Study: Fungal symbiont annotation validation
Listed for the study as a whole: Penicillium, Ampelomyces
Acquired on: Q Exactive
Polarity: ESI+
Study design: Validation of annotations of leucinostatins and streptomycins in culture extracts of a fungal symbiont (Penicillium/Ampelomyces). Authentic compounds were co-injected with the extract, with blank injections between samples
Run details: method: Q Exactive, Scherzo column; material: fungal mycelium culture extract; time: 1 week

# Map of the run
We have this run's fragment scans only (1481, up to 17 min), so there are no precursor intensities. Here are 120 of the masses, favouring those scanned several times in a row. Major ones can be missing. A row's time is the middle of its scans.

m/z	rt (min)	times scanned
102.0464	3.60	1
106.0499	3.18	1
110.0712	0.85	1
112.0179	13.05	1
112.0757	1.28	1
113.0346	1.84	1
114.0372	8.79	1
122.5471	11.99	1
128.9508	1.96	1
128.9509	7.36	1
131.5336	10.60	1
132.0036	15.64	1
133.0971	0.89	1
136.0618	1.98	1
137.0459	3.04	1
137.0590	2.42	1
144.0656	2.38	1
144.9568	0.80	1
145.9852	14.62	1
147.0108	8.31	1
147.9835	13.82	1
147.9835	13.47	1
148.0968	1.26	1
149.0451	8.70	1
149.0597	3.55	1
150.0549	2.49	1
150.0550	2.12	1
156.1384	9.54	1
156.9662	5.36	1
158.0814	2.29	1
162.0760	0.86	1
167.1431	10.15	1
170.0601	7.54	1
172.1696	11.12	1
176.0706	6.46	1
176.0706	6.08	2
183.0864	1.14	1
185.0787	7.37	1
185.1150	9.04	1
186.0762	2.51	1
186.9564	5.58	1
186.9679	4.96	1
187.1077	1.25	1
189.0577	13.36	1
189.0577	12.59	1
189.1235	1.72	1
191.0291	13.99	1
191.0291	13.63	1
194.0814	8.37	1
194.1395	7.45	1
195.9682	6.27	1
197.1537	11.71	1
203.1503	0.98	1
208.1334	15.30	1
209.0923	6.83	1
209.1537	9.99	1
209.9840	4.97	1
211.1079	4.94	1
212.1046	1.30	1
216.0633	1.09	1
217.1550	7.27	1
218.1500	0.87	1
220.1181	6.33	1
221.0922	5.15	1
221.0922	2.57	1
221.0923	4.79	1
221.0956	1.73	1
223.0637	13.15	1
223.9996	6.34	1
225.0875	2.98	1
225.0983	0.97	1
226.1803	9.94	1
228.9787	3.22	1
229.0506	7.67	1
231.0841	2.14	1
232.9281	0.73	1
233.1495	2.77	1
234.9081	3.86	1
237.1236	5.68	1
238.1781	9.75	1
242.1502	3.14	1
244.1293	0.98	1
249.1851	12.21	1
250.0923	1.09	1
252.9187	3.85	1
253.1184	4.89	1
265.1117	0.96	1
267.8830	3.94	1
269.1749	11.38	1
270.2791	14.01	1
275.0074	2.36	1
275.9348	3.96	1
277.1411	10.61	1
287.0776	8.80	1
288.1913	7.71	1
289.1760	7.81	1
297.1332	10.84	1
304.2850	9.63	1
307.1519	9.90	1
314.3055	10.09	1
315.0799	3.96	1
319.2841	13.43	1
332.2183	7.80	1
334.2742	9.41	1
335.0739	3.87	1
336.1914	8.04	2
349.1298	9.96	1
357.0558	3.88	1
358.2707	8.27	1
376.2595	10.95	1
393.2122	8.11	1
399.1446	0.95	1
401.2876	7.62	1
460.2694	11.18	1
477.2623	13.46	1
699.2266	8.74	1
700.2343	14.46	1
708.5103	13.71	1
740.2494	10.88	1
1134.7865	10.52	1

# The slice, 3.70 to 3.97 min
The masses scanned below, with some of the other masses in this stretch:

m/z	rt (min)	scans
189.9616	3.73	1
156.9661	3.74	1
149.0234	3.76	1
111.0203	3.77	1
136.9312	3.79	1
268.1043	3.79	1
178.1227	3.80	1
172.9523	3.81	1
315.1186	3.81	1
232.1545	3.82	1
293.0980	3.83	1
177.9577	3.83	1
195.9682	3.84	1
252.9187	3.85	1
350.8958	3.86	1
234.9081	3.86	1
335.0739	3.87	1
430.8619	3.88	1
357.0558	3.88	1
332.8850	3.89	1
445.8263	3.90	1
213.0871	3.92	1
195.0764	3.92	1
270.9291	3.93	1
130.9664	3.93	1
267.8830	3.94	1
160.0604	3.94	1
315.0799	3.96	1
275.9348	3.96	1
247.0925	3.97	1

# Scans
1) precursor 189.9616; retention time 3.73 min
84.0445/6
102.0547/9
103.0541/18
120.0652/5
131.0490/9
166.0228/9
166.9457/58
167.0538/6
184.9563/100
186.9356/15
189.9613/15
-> Reads as inorganic or metal-containing ion. Estimated probability 0.80.

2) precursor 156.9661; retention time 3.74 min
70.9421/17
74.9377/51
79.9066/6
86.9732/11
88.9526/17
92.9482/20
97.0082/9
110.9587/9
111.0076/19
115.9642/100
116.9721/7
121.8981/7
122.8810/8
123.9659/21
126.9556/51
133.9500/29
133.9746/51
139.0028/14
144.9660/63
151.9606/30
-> Reads as inorganic or metal-containing ion. Estimated probability 0.80.

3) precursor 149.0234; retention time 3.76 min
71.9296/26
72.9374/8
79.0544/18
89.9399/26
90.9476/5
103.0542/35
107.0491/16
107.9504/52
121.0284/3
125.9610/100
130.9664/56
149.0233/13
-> Reads as inorganic or metal-containing ion. Estimated probability 0.80.

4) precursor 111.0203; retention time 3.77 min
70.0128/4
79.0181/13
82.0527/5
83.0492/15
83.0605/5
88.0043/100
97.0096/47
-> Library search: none. Formula: undetermined.

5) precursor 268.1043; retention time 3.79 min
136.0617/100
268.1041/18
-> The ion is C10H14N5O4+. Estimated probability 0.90.
Peak formulas, by exact mass:
- 268.1041 = C10H14N5O4+ precursor
- 136.0617 = C5H6N5+
Chance of each structure for C10H13N5O4 [M+H]+:
- 2-(hydroxymethyl)-5-(2-imino-1H-purin-9-yl)oxolane-3,4-diol, N=c1nc2c(c[nH]1)ncn2C1OC(CO)C(O)C1O, p=0.14
- Adenosine, Nc1ncnc2c1ncn2C1OC(CO)C(O)C1O, p=0.08
- 2-(6-aminopurin-9-yl)-5-methoxyoxolane-3,4-diol, COC1OC(n2cnc3c(N)ncnc32)C(O)C1O, p=0.08
- other, p=0.70

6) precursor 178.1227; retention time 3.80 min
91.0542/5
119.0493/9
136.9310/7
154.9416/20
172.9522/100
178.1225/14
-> Tentative composition C11H16NO+. Much of the strong signal is not assigned to this ion.

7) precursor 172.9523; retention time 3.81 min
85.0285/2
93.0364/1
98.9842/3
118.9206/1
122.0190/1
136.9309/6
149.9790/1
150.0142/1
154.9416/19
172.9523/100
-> Reads as inorganic or metal-containing ion. Estimated probability 0.80.

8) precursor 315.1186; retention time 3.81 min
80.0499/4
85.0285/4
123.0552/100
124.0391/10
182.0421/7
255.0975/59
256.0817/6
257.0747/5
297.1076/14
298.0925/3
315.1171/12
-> Tentative composition C13H19N2O7+. Estimated probability 0.59.
Peak formulas, by exact mass:
- 315.1171 = C13H19N2O7+ precursor
- 297.1076 = C13H17N2O6+
- 256.0817 = C11H14NO6+
- 255.0975 = C11H15N2O5+
- 124.0391 = C6H6NO2+
- 123.0552 = C6H7N2O+

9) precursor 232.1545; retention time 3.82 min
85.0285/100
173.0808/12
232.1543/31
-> The ion is C11H22NO4+. Estimated probability 1.00.
Peak formulas, by exact mass:
- 232.1543 = C11H22NO4+ precursor
- 173.0808 = C8H13O4+
- 85.0285 = C4H5O2+

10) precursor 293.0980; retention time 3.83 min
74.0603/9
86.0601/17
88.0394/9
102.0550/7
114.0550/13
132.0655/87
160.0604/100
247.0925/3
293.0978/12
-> C10H16N2O8, seen as [M+H]+. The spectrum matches EDTA, O=C(O)CN(CCN(CC(=O)O)CC(=O)O)CC(=O)O (MSI level 2). Regioisomers cannot be ruled out by MS2. (Organic acids and derivatives / Carboxylic acids and derivatives).
Peak formulas, by exact mass:
- 293.0978 = C10H17N2O8+ precursor
- 247.0925 = C9H15N2O6+
- 160.0604 = C6H10NO4+ from *CCN(CC(=O)O)CC(=O)O
- 132.0655 = C5H10NO3+
- 114.0550 = C5H8NO2+
- 102.0550 = C4H8NO2+
- 88.0394 = C3H6NO2+
- 86.0601 = C4H8NO+
- 74.0603 = C3H8NO+

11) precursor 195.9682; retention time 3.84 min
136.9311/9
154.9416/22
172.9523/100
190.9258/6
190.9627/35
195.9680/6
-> Reads as inorganic or metal-containing ion. Estimated probability 0.80.

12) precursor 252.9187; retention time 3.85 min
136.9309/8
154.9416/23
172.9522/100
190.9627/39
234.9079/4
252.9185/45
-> Reads as inorganic or metal-containing ion. Estimated probability 0.80.

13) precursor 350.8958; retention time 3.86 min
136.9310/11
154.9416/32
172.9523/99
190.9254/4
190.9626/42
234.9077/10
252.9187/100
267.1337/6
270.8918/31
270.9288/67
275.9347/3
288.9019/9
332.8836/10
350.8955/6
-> Reads as inorganic or metal-containing ion. Estimated probability 0.80.

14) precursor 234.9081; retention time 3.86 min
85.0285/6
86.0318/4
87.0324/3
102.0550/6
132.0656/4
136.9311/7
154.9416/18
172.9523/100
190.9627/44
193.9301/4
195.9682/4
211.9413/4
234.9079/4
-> Reads as inorganic or metal-containing ion. Estimated probability 0.80.

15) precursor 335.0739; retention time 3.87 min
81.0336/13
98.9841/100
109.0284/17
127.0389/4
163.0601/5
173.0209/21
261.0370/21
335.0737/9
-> C9H20O11P+; most likely C9H19O11P as [M+H]+. No structure assigned. Estimated probability 1.00. Likely class: Glycerophospholipids.
Peak formulas, by exact mass:
- 335.0737 = C9H20O11P+ precursor
- 261.0370 = C6H14O9P+
- 173.0209 = C3H10O6P+
- 163.0601 = C6H11O5+
- 109.0284 = C6H5O2+
- 98.9841 = H4O4P+
- 81.0336 = C5H5O+
Chance of each structure for C9H19O11P [M+H]+:
- Glycerylphosphoinositol, O=P(O)(OCC(O)CO)OC1C(O)C(O)C(O)C(O)C1O, p=0.39
- O=P(O)(OCC(O)CO)OC1OC(CO)C(O)C(O)C1O, p=0.04
- O=P(O)(OC(CO)CO)OC1C(O)C(O)C(O)C(O)C1O (in silico), p=0.03
- other, p=0.54

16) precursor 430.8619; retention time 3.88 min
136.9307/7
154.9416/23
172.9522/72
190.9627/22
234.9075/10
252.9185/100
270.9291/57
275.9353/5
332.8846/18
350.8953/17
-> Reads as inorganic or metal-containing ion. Estimated probability 0.80.

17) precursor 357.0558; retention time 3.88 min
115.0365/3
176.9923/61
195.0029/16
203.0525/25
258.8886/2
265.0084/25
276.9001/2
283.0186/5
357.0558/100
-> Comes out with scan 15, and the two masses fit one molecule, C9H19O11P, as [M+H]+ there and [M+Na]+ here. So this ion is probably C9H19NaO11P+.
Peak formulas, by exact mass:
- 357.0558 = C9H19NaO11P+ precursor
- 283.0186 = C6H13NaO9P+
- 265.0084 = C6H11NaO8P+
- 203.0525 = C6H12NaO6+
- 195.0029 = C3H9NaO6P+
- 176.9923 = C3H7NaO5P+
- 115.0365 = C3H8NaO3+
Chance of each structure for C9H19O11P [M+Na]+:
- Glycerylphosphoinositol, O=P(O)(OCC(O)CO)OC1C(O)C(O)C(O)C(O)C1O, p=0.40
- O=P(O)(OC(CO)CO)OC1C(O)C(O)C(O)C(O)C1O (in silico), p=0.05
- O=P(O)(OCC(O)CO)OC1OC(CO)C(O)C(O)C1O, p=0.04
- other, p=0.51

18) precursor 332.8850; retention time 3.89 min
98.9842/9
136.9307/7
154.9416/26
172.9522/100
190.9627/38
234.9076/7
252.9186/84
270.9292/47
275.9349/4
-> Reads as inorganic or metal-containing ion. Estimated probability 0.80.

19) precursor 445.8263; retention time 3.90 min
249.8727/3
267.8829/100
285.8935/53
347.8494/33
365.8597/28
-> Reads as inorganic or metal-containing ion. Estimated probability 0.80.

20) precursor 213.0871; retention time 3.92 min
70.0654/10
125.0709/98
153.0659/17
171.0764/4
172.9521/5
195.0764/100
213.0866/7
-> Tentatively O=C(O)CC1NC(=O)C2CCCN2C1=O or a related isomer (C9H12N2O4, [M+H]+). Estimated probability 0.57. Likely class: Carboxylic acids and derivatives.
Peak formulas, by exact mass:
- 213.0866 = C9H13N2O4+ precursor
- 195.0764 = C9H11N2O3+
- 153.0659 = C7H9N2O2+
- 125.0709 = C6H9N2O+
- 70.0654 = C4H8N+

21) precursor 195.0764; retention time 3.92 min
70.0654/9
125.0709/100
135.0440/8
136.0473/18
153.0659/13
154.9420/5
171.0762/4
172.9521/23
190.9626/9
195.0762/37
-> Appears at about the same time as scan 20, and the two masses fit one molecule, C9H12N2O4, as [M+H]+ there and [M+H-H2O]+ here. So this ion is probably C9H11N2O3+.
Peak formulas, by exact mass:
- 195.0762 = C9H11N2O3+ precursor
- 153.0659 = C7H9N2O2+
- 135.0440 = C8H7O2+
- 125.0709 = C6H9N2O+
- 70.0654 = C4H8N+

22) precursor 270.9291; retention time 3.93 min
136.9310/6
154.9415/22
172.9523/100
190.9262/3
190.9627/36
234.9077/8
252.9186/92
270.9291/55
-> Reads as inorganic or metal-containing ion. Estimated probability 0.80.

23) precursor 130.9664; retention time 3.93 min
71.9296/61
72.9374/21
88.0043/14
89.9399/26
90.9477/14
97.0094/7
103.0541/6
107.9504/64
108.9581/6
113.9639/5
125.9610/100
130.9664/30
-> Reads as inorganic or metal-containing ion. Estimated probability 0.80.

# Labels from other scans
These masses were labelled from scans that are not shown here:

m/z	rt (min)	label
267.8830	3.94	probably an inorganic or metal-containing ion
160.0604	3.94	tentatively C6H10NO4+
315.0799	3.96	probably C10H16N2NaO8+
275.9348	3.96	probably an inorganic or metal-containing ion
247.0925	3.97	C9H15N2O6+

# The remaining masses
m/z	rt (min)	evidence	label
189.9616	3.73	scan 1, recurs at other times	probably an inorganic or metal-containing ion (perhaps background, or a peak's tail)
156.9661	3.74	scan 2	probably an inorganic or metal-containing ion
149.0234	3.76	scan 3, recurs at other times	probably an inorganic or metal-containing ion (perhaps background, or a peak's tail)
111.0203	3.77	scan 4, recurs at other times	unlabelled (perhaps background, or a peak's tail)
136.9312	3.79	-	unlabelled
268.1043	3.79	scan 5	C10H14N5O4+
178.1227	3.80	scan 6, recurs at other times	tentatively C11H16NO+ (the spectrum may be mixed) (perhaps background, or a peak's tail)
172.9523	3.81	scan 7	probably an inorganic or metal-containing ion
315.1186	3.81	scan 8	tentatively C13H19N2O7+
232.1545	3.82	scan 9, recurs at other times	C11H22NO4+ (perhaps background, or a peak's tail)
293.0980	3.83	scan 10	putatively EDTA, C10H16N2O8 [M+H]+, usually a lab contaminant
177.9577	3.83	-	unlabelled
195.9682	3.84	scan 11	probably an inorganic or metal-containing ion
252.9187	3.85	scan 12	probably an inorganic or metal-containing ion
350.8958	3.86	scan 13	probably an inorganic or metal-containing ion
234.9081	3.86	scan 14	probably an inorganic or metal-containing ion
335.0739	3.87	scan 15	probably C9H19O11P [M+H]+
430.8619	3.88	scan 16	probably an inorganic or metal-containing ion
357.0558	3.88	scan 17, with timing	probably [M+Na]+ of the molecule that gives 335.0739 (C9H19O11P)
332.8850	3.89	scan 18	probably an inorganic or metal-containing ion
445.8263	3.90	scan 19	probably an inorganic or metal-containing ion
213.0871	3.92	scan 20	tentatively O=C(O)CC1NC(=O)C2CCCN2C1=O or an isomer, C9H12N2O4 [M+H]+
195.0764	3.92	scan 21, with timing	probably [M+H-H2O]+ of the molecule that gives 213.0871 (tentatively O=C(O)CC1NC(=O)C2CCCN2C1=O or an isomer)
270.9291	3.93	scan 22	probably an inorganic or metal-containing ion
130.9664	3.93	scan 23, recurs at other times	probably an inorganic or metal-containing ion (perhaps background, or a peak's tail)

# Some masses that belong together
- At 3.87 min, 2 masses probably come from one molecule, C9H19O11P: 335.0739 [M+H]+ and 357.0558 [M+Na]+.
- At 3.92 min, 2 masses probably come from one molecule, tentatively O=C(O)CC1NC(=O)C2CCCN2C1=O or an isomer (C9H12N2O4): 213.0871 [M+H]+ and 195.0764 [M+H-H2O]+.